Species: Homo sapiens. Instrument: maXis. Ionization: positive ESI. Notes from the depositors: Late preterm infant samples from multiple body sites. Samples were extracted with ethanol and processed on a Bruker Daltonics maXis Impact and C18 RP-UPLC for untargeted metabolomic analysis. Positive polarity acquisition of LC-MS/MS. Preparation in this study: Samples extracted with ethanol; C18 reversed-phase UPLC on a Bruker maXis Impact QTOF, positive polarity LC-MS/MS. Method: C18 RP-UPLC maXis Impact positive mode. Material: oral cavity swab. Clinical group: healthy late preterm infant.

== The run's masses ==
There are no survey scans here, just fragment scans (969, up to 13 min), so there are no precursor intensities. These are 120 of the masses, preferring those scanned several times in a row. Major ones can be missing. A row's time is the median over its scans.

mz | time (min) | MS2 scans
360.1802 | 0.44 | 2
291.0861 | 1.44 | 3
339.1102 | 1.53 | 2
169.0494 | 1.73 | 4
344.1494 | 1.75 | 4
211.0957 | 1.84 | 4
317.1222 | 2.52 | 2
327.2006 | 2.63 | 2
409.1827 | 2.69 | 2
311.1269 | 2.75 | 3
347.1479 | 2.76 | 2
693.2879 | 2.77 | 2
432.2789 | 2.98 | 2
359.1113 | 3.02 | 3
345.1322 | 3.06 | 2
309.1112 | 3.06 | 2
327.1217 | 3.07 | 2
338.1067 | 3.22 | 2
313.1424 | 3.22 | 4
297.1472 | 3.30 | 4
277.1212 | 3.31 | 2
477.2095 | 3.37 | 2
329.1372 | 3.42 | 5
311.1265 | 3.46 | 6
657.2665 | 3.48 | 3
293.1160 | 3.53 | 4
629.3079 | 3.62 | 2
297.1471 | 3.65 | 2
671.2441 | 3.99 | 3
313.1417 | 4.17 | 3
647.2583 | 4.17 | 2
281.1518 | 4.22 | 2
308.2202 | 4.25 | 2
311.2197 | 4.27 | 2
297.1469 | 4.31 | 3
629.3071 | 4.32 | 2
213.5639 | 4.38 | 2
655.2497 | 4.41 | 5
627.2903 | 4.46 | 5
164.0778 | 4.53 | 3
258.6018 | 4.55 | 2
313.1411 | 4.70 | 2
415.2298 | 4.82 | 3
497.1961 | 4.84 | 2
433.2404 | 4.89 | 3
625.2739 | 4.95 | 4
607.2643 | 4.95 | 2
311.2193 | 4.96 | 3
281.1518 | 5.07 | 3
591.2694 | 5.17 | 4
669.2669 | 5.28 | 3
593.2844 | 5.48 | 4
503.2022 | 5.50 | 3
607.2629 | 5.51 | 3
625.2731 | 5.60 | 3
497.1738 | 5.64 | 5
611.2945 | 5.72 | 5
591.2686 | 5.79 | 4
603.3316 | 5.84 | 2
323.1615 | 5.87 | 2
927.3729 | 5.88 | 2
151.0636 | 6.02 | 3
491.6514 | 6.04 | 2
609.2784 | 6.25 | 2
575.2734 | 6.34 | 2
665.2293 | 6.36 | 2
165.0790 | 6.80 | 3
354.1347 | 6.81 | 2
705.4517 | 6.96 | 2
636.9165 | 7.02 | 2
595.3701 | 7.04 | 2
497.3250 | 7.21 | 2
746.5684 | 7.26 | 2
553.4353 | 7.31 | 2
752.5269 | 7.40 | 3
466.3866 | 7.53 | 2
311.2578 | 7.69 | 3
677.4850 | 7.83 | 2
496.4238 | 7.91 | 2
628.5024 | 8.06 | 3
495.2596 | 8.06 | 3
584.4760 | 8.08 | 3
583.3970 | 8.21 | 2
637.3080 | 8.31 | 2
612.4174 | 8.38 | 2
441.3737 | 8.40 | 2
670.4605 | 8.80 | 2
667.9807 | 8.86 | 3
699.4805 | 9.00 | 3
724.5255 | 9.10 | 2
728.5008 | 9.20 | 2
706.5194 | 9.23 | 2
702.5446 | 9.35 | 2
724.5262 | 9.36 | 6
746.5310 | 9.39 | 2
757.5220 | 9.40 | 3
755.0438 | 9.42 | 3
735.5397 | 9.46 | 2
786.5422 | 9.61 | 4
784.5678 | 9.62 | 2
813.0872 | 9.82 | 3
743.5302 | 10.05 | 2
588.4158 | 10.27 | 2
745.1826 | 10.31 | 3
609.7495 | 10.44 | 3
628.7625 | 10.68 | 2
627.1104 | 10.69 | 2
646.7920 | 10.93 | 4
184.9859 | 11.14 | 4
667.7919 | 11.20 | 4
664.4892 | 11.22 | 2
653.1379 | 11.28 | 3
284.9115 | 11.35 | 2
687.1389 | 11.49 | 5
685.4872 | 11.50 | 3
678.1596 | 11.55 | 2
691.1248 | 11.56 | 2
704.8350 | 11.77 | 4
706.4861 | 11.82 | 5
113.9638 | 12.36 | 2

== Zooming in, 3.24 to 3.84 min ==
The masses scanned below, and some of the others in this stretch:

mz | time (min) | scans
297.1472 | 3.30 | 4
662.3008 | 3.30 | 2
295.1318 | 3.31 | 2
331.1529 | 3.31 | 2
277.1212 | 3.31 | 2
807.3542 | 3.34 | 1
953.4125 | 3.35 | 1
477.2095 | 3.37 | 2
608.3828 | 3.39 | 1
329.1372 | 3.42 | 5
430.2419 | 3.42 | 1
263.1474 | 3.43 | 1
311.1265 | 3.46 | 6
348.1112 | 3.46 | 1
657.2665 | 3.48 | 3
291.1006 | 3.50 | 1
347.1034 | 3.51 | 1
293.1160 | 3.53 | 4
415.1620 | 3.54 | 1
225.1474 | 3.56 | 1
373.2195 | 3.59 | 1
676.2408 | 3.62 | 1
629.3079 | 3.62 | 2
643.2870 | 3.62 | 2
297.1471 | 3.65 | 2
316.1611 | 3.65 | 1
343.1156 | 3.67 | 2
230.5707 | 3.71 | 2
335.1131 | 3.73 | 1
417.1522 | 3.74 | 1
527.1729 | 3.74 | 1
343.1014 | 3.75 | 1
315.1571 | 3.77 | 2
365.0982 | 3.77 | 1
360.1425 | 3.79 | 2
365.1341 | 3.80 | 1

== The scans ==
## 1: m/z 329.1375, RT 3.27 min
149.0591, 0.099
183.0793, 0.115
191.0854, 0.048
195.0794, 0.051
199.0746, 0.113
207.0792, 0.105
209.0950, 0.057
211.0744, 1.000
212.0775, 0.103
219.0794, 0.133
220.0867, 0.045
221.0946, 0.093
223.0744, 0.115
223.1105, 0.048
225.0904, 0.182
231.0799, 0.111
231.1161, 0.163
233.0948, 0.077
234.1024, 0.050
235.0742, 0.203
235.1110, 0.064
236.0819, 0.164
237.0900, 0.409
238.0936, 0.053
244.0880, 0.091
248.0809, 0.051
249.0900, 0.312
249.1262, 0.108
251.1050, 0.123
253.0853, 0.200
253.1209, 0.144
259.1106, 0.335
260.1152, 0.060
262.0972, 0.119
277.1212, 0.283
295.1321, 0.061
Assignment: Best ion formula, uncertain: C19H21O5+.
Peak assignments:
- 149.0591 = C9H9O2+
- 183.0793 = C13H11O+
- 191.0854 = C15H11+
- 195.0794 = C14H11O+
- 199.0746 = C13H11O2+
- 207.0792 = C15H11O+
- 209.0950 = C15H13O+
- 211.0744 = C14H11O2+
- 219.0794 = C16H11O+
- 221.0946 = C16H13O+
- 223.0744 = C15H11O2+
- 223.1105 = C16H15O+
- 225.0904 = C15H13O2+
- 231.0799 = C17H11O+
- 231.1161 = C18H15+
- 233.0948 = C17H13O+
- 235.0742 = C16H11O2+
- 235.1110 = C17H15O+ loss of C2H6O4
- 237.0900 = C16H13O2+ loss of C3H8O3
- 249.0900 = C17H13O2+
- 249.1262 = C18H17O+ loss of CH4O4
- 251.1050 = C17H15O2+ loss of C2H6O3
- 253.0853 = C16H13O3+ loss of C3H8O2
- 253.1209 = C17H17O2+ loss of C2H4O3

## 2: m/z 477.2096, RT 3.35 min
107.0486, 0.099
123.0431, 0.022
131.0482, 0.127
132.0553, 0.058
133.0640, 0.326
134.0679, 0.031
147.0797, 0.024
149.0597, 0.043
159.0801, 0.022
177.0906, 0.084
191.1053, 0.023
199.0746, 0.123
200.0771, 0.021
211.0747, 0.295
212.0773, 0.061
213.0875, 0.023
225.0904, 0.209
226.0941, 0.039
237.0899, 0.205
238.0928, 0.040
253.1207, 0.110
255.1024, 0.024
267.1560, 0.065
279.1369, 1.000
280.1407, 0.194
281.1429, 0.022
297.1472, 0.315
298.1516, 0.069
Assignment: Best ion formula, uncertain: C25H33O9+.
Peak assignments:
- 107.0486 = C7H7O+
- 131.0482 = C9H7O+
- 133.0640 = C9H9O+
- 149.0597 = C9H9O2+
- 177.0906 = C11H13O2+
- 199.0746 = C13H11O2+
- 211.0747 = C14H11O2+
- 225.0904 = C15H13O2+
- 237.0899 = C16H13O2+
- 253.1207 = C17H17O2+
- 267.1560 = C15H23O4+
- 279.1369 = C19H19O2+
- 297.1472 = C19H21O3+

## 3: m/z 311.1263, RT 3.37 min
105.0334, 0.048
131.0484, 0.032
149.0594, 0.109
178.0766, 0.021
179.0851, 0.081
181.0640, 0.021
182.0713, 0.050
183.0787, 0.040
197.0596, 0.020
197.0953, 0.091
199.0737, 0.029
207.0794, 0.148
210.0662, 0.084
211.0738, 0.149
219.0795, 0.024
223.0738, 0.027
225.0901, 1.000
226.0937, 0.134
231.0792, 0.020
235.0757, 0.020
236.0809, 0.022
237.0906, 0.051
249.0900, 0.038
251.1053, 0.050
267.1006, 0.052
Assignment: C19H19O4+; most likely C19H18O4 as [M+H]+. No structure assigned.
Peak assignments:
- 105.0334 = C7H5O+
- 149.0594 = C9H9O2+
- 179.0851 = C14H11+
- 197.0953 = C14H13O+
- 207.0794 = C15H11O+
- 211.0738 = C14H11O2+
- 225.0901 = C15H13O2+ loss of C4H6O2
- 237.0906 = C16H13O2+ loss of C3H6O2
- 251.1053 = C17H15O2+ loss of C2H4O2
- 267.1006 = C17H15O3+ loss of C2H4O

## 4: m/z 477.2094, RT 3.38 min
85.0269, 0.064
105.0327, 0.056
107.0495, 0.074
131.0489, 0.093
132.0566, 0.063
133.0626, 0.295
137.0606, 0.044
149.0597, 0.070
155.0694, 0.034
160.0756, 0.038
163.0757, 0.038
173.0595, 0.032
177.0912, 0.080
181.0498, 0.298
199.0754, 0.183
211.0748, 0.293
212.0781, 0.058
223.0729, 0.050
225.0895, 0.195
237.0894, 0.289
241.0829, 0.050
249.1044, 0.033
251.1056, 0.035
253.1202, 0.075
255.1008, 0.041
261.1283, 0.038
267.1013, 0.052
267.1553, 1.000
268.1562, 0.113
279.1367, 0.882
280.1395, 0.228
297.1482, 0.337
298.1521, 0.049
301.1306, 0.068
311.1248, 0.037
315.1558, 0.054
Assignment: Ranked ion formulas (unconfirmed): C20H33N2O11+ 0.09. Mass differences fit C6H12O6 to 297.1482.

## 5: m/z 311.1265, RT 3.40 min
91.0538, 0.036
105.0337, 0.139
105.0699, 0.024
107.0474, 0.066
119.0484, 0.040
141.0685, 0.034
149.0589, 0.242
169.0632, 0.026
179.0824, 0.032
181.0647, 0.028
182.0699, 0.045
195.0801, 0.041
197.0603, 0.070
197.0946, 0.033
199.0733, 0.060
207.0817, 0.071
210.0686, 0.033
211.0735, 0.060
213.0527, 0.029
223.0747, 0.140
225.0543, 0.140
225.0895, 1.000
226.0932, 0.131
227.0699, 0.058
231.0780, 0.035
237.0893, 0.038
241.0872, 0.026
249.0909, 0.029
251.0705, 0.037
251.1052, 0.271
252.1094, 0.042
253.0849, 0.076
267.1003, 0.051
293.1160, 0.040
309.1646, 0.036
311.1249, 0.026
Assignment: C19H19O4+; most likely C19H18O4 as [M+H]+. No structure assigned.
Peak assignments:
- 105.0337 = C7H5O+
- 107.0474 = C7H7O+
- 119.0484 = C8H7O+
- 149.0589 = C9H9O2+
- 195.0801 = C14H11O+
- 197.0603 = C13H9O2+
- 199.0733 = C13H11O2+
- 207.0817 = C15H11O+
- 211.0735 = C14H11O2+
- 223.0747 = C15H11O2+ loss of C4H8O2
- 225.0543 = C14H9O3+ loss of C5H10O
- 225.0895 = C15H13O2+ loss of C4H6O2
- 227.0699 = C14H11O3+ loss of C5H8O
- 251.1052 = C17H15O2+ loss of C2H4O2
- 253.0849 = C16H13O3+ loss of C3H6O
- 267.1003 = C17H15O3+ loss of C2H4O
- 293.1160 = C19H17O3+ loss of H2O
- 311.1249 = C19H19O4+ precursor

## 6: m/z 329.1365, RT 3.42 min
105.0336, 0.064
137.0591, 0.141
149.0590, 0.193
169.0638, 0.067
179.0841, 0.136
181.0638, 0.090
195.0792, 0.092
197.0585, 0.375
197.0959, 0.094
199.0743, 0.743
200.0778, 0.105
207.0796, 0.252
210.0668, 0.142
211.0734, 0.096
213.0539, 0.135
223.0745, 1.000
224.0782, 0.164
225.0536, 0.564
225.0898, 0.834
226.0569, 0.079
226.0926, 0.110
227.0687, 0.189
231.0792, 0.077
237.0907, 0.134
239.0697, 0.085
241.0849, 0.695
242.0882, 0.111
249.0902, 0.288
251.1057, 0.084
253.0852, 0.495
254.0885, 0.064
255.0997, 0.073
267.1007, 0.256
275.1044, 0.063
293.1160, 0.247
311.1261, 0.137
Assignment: C19H21O5+; most likely C19H20O5 as [M+H]+. No structure assigned.
Peak assignments:
- 105.0336 = C7H5O+
- 137.0591 = C8H9O2+
- 149.0590 = C9H9O2+
- 169.0638 = C12H9O+
- 179.0841 = C14H11+
- 181.0638 = C13H9O+
- 195.0792 = C14H11O+
- 197.0585 = C13H9O2+
- 197.0959 = C14H13O+
- 199.0743 = C13H11O2+
- 207.0796 = C15H11O+
- 211.0734 = C14H11O2+
- 213.0539 = C13H9O3+
- 223.0745 = C15H11O2+
- 225.0536 = C14H9O3+
- 225.0898 = C15H13O2+
- 227.0687 = C14H11O3+
- 231.0792 = C17H11O+
- 237.0907 = C16H13O2+ loss of C3H8O3
- 239.0697 = C15H11O3+ loss of C4H10O2
- 241.0849 = C15H13O3+ loss of C4H8O2
- 249.0902 = C17H13O2+
- 251.1057 = C17H15O2+ loss of C2H6O3
- 253.0852 = C16H13O3+ loss of C3H8O2
- 255.0997 = C16H15O3+ loss of C3H6O2
- 267.1007 = C17H15O3+ loss of C2H6O2
- 275.1044 = C19H15O2+ loss of 3 H2O
- 293.1160 = C19H17O3+ loss of 2 H2O
- 311.1261 = C19H19O4+ loss of H2O

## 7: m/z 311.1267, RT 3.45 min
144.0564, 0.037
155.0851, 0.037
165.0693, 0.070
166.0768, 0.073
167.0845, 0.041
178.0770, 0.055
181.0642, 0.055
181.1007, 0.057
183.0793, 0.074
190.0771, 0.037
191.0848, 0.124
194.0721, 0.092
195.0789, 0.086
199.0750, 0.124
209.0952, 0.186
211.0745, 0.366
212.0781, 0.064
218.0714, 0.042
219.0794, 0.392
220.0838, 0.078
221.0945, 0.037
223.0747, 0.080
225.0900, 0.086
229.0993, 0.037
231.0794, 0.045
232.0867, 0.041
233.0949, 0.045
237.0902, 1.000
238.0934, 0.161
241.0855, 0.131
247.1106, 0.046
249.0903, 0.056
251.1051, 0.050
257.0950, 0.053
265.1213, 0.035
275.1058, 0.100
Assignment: Appears at about the same time as scan 6, and together they fit one molecule, C19H20O5, as [M+H]+ there and [M+H-H2O]+ here. That would make the ion C19H19O4+.
Peak assignments:
- 165.0693 = C13H9+
- 167.0845 = C13H11+
- 181.0642 = C13H9O+
- 181.1007 = C14H13+
- 183.0793 = C13H11O+
- 191.0848 = C15H11+
- 195.0789 = C14H11O+
- 199.0750 = C13H11O2+
- 209.0952 = C15H13O+
- 211.0745 = C14H11O2+
- 219.0794 = C16H11O+ loss of C3H8O3
- 223.0747 = C15H11O2+ loss of C4H8O2
- 225.0900 = C15H13O2+ loss of C4H6O2
- 231.0794 = C17H11O+
- 233.0949 = C17H13O+ loss of C2H6O3
- 237.0902 = C16H13O2+ loss of C3H6O2
- 241.0855 = C15H13O3+ loss of C4H6O
- 247.1106 = C18H15O+ loss of CH2O2 + H2O
- 249.0903 = C17H13O2+ loss of C2H6O2
- 251.1051 = C17H15O2+ loss of C2H4O2
- 257.0950 = C19H13O+ loss of 3 H2O
- 275.1058 = C19H15O2+ loss of 2 H2O

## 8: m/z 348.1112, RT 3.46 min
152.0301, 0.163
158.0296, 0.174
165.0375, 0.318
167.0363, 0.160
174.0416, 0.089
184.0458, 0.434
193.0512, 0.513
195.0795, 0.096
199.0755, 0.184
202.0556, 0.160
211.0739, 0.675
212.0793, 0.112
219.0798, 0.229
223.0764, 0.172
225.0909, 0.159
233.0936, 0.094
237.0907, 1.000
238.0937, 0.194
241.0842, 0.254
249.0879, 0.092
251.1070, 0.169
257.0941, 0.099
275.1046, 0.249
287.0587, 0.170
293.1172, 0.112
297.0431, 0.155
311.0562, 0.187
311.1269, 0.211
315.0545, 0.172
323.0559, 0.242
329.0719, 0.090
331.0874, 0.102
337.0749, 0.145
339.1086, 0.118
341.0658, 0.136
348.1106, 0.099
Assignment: No annotation.

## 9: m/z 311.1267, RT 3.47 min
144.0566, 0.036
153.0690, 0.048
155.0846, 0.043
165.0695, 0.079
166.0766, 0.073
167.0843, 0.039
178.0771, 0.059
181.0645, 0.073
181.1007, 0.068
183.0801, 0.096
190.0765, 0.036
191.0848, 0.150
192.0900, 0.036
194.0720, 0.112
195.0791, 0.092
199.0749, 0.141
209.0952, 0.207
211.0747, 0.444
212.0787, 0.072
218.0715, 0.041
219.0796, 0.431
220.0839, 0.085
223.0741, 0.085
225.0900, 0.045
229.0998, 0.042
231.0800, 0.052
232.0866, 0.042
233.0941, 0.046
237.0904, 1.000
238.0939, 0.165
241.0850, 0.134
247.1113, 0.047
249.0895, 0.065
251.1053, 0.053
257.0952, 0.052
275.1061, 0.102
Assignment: Appears at about the same time as scan 6, and the two masses fit one molecule, C19H20O5, as [M+H]+ there and [M+H-H2O]+ here. So this ion is probably C19H19O4+.
Peak assignments:
- 153.0690 = C12H9+
- 155.0846 = C12H11+
- 165.0695 = C13H9+
- 181.0645 = C13H9O+
- 181.1007 = C14H13+
- 183.0801 = C13H11O+
- 191.0848 = C15H11+
- 195.0791 = C14H11O+
- 199.0749 = C13H11O2+
- 209.0952 = C15H13O+
- 211.0747 = C14H11O2+
- 219.0796 = C16H11O+ loss of C3H8O3
- 223.0741 = C15H11O2+ loss of C4H8O2
- 225.0900 = C15H13O2+ loss of C4H6O2
- 229.0998 = C18H13+
- 231.0800 = C17H11O+
- 233.0941 = C17H13O+ loss of C2H6O3
- 237.0904 = C16H13O2+ loss of C3H6O2
- 241.0850 = C15H13O3+ loss of C4H6O
- 247.1113 = C18H15O+ loss of CH2O2 + H2O
- 249.0895 = C17H13O2+ loss of C2H6O2
- 251.1053 = C17H15O2+ loss of C2H4O2
- 257.0952 = C19H13O+ loss of 3 H2O
- 275.1061 = C19H15O2+ loss of 2 H2O

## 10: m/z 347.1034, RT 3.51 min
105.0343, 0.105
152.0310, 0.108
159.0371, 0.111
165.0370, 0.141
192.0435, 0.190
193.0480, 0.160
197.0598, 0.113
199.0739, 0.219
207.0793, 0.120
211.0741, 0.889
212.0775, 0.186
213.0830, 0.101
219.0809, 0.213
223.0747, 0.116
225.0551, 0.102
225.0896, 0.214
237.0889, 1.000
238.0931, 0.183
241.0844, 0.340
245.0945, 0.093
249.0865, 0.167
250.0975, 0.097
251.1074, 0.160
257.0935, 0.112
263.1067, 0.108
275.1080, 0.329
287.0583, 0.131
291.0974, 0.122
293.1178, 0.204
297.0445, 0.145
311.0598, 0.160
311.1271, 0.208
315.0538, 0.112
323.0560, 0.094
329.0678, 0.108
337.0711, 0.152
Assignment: Ranked ion formulas (unconfirmed): C17H19N2O4S+ 0.11. Mass differences fit HCl to 311.1271.

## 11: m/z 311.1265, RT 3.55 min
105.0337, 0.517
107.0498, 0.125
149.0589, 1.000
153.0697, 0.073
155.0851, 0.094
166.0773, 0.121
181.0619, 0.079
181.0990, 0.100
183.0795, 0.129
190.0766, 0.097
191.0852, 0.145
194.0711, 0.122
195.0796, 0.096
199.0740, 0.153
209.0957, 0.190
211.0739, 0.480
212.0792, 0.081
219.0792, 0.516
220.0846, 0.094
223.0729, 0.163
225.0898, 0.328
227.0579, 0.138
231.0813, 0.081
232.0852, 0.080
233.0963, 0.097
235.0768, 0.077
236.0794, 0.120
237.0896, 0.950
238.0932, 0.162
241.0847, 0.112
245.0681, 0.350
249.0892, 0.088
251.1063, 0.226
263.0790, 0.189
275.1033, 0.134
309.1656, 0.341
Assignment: Appears at about the same time as scan 6, and together they fit one molecule, C19H20O5, as [M+H]+ there and [M+H-H2O]+ here. Without that clue: Mass differences fit 2 H2O to 275.1033, C2H4O2 to 251.1063.

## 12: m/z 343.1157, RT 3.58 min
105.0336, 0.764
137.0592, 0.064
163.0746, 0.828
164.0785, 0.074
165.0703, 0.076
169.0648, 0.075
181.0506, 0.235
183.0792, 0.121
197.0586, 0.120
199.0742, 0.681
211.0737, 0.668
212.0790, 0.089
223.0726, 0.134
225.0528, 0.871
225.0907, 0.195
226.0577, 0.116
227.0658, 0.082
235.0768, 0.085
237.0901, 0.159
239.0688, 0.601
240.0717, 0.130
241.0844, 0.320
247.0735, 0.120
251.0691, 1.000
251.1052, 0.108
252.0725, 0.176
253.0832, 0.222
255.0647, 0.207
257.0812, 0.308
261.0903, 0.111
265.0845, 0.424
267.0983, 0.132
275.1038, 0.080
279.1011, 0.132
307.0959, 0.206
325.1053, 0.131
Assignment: Best ion formula, uncertain: C19H19O6+.
Peak assignments:
- 105.0336 = C7H5O+
- 137.0592 = C8H9O2+
- 163.0746 = C10H11O2+
- 165.0703 = C13H9+
- 169.0648 = C12H9O+
- 181.0506 = C9H9O4+
- 183.0792 = C13H11O+
- 197.0586 = C13H9O2+
- 199.0742 = C13H11O2+
- 211.0737 = C14H11O2+
- 223.0726 = C15H11O2+
- 225.0528 = C14H9O3+
- 225.0907 = C15H13O2+
- 235.0768 = C16H11O2+
- 237.0901 = C16H13O2+
- 239.0688 = C15H11O3+
- 241.0844 = C15H13O3+
- 247.0735 = C17H11O2+
- 251.0691 = C16H11O3+ loss of C3H8O3
- 251.1052 = C17H15O2+ loss of C2H4O4
- 253.0832 = C16H13O3+ loss of C3H6O3
- 255.0647 = C15H11O4+ loss of C4H8O2
- 257.0812 = C15H13O4+ loss of C4H6O2
- 261.0903 = C18H13O2+
- 265.0845 = C17H13O3+ loss of C2H6O3
- 267.0983 = C17H15O3+ loss of C2H4O3
- 279.1011 = C18H15O3+ loss of CH2O2 + H2O
- 307.0959 = C19H15O4+ loss of 2 H2O
- 325.1053 = C19H17O5+ loss of H2O

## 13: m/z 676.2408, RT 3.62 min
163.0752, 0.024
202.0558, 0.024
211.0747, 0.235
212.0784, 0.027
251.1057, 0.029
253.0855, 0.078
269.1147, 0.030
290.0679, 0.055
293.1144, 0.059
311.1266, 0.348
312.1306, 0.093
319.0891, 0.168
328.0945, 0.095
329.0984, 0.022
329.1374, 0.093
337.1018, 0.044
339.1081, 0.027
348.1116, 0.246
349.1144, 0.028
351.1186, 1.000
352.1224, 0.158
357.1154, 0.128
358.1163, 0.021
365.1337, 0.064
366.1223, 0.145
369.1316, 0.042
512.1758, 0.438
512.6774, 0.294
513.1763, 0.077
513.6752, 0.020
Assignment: Ranked ion formulas (unconfirmed): C36H38NO12+ 0.10.

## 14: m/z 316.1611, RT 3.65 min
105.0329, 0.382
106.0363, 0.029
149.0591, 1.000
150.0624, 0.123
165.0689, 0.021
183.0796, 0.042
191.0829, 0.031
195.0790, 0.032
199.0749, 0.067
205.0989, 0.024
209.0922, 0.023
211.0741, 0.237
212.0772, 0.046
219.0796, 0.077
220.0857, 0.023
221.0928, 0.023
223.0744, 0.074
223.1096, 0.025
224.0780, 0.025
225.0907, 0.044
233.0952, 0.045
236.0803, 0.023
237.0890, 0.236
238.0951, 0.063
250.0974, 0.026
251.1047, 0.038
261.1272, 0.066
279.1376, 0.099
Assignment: Likely Platyphyllonol, O=C(CCc1ccc(O)cc1)CC(O)CCc1ccc(O)cc1 or a close isomer (C19H22O4, [M+H]+). What was isolated is the M+1 isotope of that ion.

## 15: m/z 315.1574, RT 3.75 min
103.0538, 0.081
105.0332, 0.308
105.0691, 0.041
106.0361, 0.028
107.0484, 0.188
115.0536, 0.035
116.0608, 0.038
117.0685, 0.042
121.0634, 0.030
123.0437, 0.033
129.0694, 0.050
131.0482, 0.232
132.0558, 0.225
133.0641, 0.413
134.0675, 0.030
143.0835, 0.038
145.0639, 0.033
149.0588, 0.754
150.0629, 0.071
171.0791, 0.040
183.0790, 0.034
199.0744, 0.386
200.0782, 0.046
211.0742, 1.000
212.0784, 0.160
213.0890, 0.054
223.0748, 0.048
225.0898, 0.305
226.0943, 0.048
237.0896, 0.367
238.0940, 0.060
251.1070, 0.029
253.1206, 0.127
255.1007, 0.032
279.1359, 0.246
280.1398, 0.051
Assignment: C19H23O4+; most likely C19H22O4 as [M+H]+. No structure assigned.
Candidates for C19H22O4 [M+H]+, with the chance of each:
- Oc1ccc2cc1Oc1ccc(cc1)CCC(O)CC(O)CC2 0.11
- not listed 0.89
Peak assignments:
- 103.0538 = C8H7+
- 105.0332 = C7H5O+
- 105.0691 = C8H9+
- 107.0484 = C7H7O+
- 117.0685 = C9H9+
- 129.0694 = C10H9+
- 131.0482 = C9H7O+
- 133.0641 = C9H9O+
- 149.0588 = C9H9O2+
- 171.0791 = C12H11O+
- 199.0744 = C13H11O2+
- 211.0742 = C14H11O2+
- 213.0890 = C14H13O2+
- 225.0898 = C15H13O2+ loss of C4H10O2
- 237.0896 = C16H13O2+
- 253.1206 = C17H17O2+ loss of C2H6O2
- 279.1359 = C19H19O2+ loss of 2 H2O

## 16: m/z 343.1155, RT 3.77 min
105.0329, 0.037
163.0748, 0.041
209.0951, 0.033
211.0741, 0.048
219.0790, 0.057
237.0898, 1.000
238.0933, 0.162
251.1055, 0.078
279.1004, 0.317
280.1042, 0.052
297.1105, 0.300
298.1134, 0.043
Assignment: Reads as metal adduct ion.

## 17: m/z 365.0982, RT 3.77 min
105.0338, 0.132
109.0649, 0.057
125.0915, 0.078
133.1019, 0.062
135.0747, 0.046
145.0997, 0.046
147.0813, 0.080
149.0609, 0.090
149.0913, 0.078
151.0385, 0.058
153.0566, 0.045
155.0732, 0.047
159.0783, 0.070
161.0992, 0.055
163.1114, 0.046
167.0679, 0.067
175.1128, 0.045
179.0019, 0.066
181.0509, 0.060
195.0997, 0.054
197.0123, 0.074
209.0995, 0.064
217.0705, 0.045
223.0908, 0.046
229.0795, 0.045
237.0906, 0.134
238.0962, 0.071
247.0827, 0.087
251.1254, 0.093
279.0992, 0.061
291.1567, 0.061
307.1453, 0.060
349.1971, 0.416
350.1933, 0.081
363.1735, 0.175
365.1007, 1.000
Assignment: Ion formula C19H18NaO6+; adduct and structure open. Another ion of the same compound would help confirm this.

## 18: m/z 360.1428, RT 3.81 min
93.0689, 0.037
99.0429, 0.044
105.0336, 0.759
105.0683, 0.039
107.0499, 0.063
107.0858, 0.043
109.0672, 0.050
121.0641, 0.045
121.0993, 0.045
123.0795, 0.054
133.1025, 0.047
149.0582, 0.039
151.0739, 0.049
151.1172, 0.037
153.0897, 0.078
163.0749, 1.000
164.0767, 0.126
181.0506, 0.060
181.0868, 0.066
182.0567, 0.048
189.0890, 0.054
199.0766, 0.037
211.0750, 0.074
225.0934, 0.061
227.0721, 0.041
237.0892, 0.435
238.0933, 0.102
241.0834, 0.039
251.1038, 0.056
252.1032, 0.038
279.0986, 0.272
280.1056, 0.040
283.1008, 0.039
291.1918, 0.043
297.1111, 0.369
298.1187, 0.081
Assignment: Best ion formula, uncertain: C19H22NO6+.
Peak assignments:
- 99.0429 = C5H7O2+
- 105.0336 = C7H5O+
- 107.0499 = C7H7O+
- 107.0858 = C8H11+
- 121.0641 = C8H9O+
- 121.0993 = C9H13+
- 123.0795 = C8H11O+
- 133.1025 = C10H13+
- 151.0739 = C9H11O2+
- 153.0897 = C9H13O2+
- 163.0749 = C10H11O2+
- 181.0506 = C9H9O4+
- 181.0868 = C10H13O3+
- 189.0890 = C12H13O2+
- 211.0750 = C14H11O2+
- 237.0892 = C16H13O2+
- 251.1038 = C17H15O2+
- 279.0986 = C18H15O3+
- 297.1111 = C18H17O4+ loss of CH5NO2

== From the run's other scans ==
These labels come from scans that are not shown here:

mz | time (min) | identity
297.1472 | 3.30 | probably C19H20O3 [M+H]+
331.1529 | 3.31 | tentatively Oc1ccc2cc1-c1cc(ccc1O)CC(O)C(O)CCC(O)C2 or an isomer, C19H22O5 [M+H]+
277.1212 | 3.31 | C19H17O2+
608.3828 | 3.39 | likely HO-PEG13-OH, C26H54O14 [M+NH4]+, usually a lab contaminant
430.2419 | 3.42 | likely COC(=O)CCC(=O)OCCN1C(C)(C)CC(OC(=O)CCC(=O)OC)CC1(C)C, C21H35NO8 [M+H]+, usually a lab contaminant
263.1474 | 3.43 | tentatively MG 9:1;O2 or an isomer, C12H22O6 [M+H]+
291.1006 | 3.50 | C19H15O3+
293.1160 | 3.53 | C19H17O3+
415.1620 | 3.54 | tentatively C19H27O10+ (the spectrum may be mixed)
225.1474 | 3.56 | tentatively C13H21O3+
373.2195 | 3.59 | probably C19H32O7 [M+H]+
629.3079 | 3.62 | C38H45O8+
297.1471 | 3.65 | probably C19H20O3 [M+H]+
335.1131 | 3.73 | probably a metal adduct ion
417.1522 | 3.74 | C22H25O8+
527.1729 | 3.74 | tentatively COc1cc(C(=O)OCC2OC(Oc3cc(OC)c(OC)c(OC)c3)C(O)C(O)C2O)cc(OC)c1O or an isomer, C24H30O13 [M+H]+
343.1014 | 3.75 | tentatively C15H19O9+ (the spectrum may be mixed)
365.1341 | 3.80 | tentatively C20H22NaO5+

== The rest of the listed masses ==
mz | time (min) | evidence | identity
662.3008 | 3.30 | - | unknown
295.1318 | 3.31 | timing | probably [M+H-2H2O]+ of the molecule that gives 331.1529 (tentatively Oc1ccc2cc1-c1cc(ccc1O)CC(O)C(O)CCC(O)C2 or an isomer)
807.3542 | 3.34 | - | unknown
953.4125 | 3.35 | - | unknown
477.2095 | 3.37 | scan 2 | tentatively C25H33O9+
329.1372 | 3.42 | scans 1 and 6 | probably C19H20O5 [M+H]+
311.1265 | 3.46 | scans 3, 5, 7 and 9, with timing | probably [M+H-H2O]+ of the molecule that gives 329.1372 (C19H20O5)
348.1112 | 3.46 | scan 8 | unknown
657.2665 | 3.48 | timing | probably [2M+H]+ of the molecule that gives 329.1372 (C19H20O5)
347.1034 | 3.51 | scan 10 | unknown
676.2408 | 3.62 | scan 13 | unknown
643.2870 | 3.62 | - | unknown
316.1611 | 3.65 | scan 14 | perhaps an isotope peak of C19H23O4+
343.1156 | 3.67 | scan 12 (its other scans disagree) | tentatively C19H19O6+
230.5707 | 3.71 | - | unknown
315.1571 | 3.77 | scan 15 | probably C19H22O4 [M+H]+
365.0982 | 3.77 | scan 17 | probably C19H18NaO6+
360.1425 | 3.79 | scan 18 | tentatively C19H22NO6+

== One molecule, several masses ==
- At 3.31 min, 2 masses probably come from one molecule, tentatively Oc1ccc2cc1-c1cc(ccc1O)CC(O)C(O)CCC(O)C2 or an isomer (C19H22O5): 331.1529 [M+H]+ and 295.1318 [M+H-2H2O]+.
- At 3.42 min, 3 masses probably come from one molecule, C19H20O5: 329.1372 [M+H]+, 311.1265 [M+H-H2O]+ and 657.2665 [2M+H]+.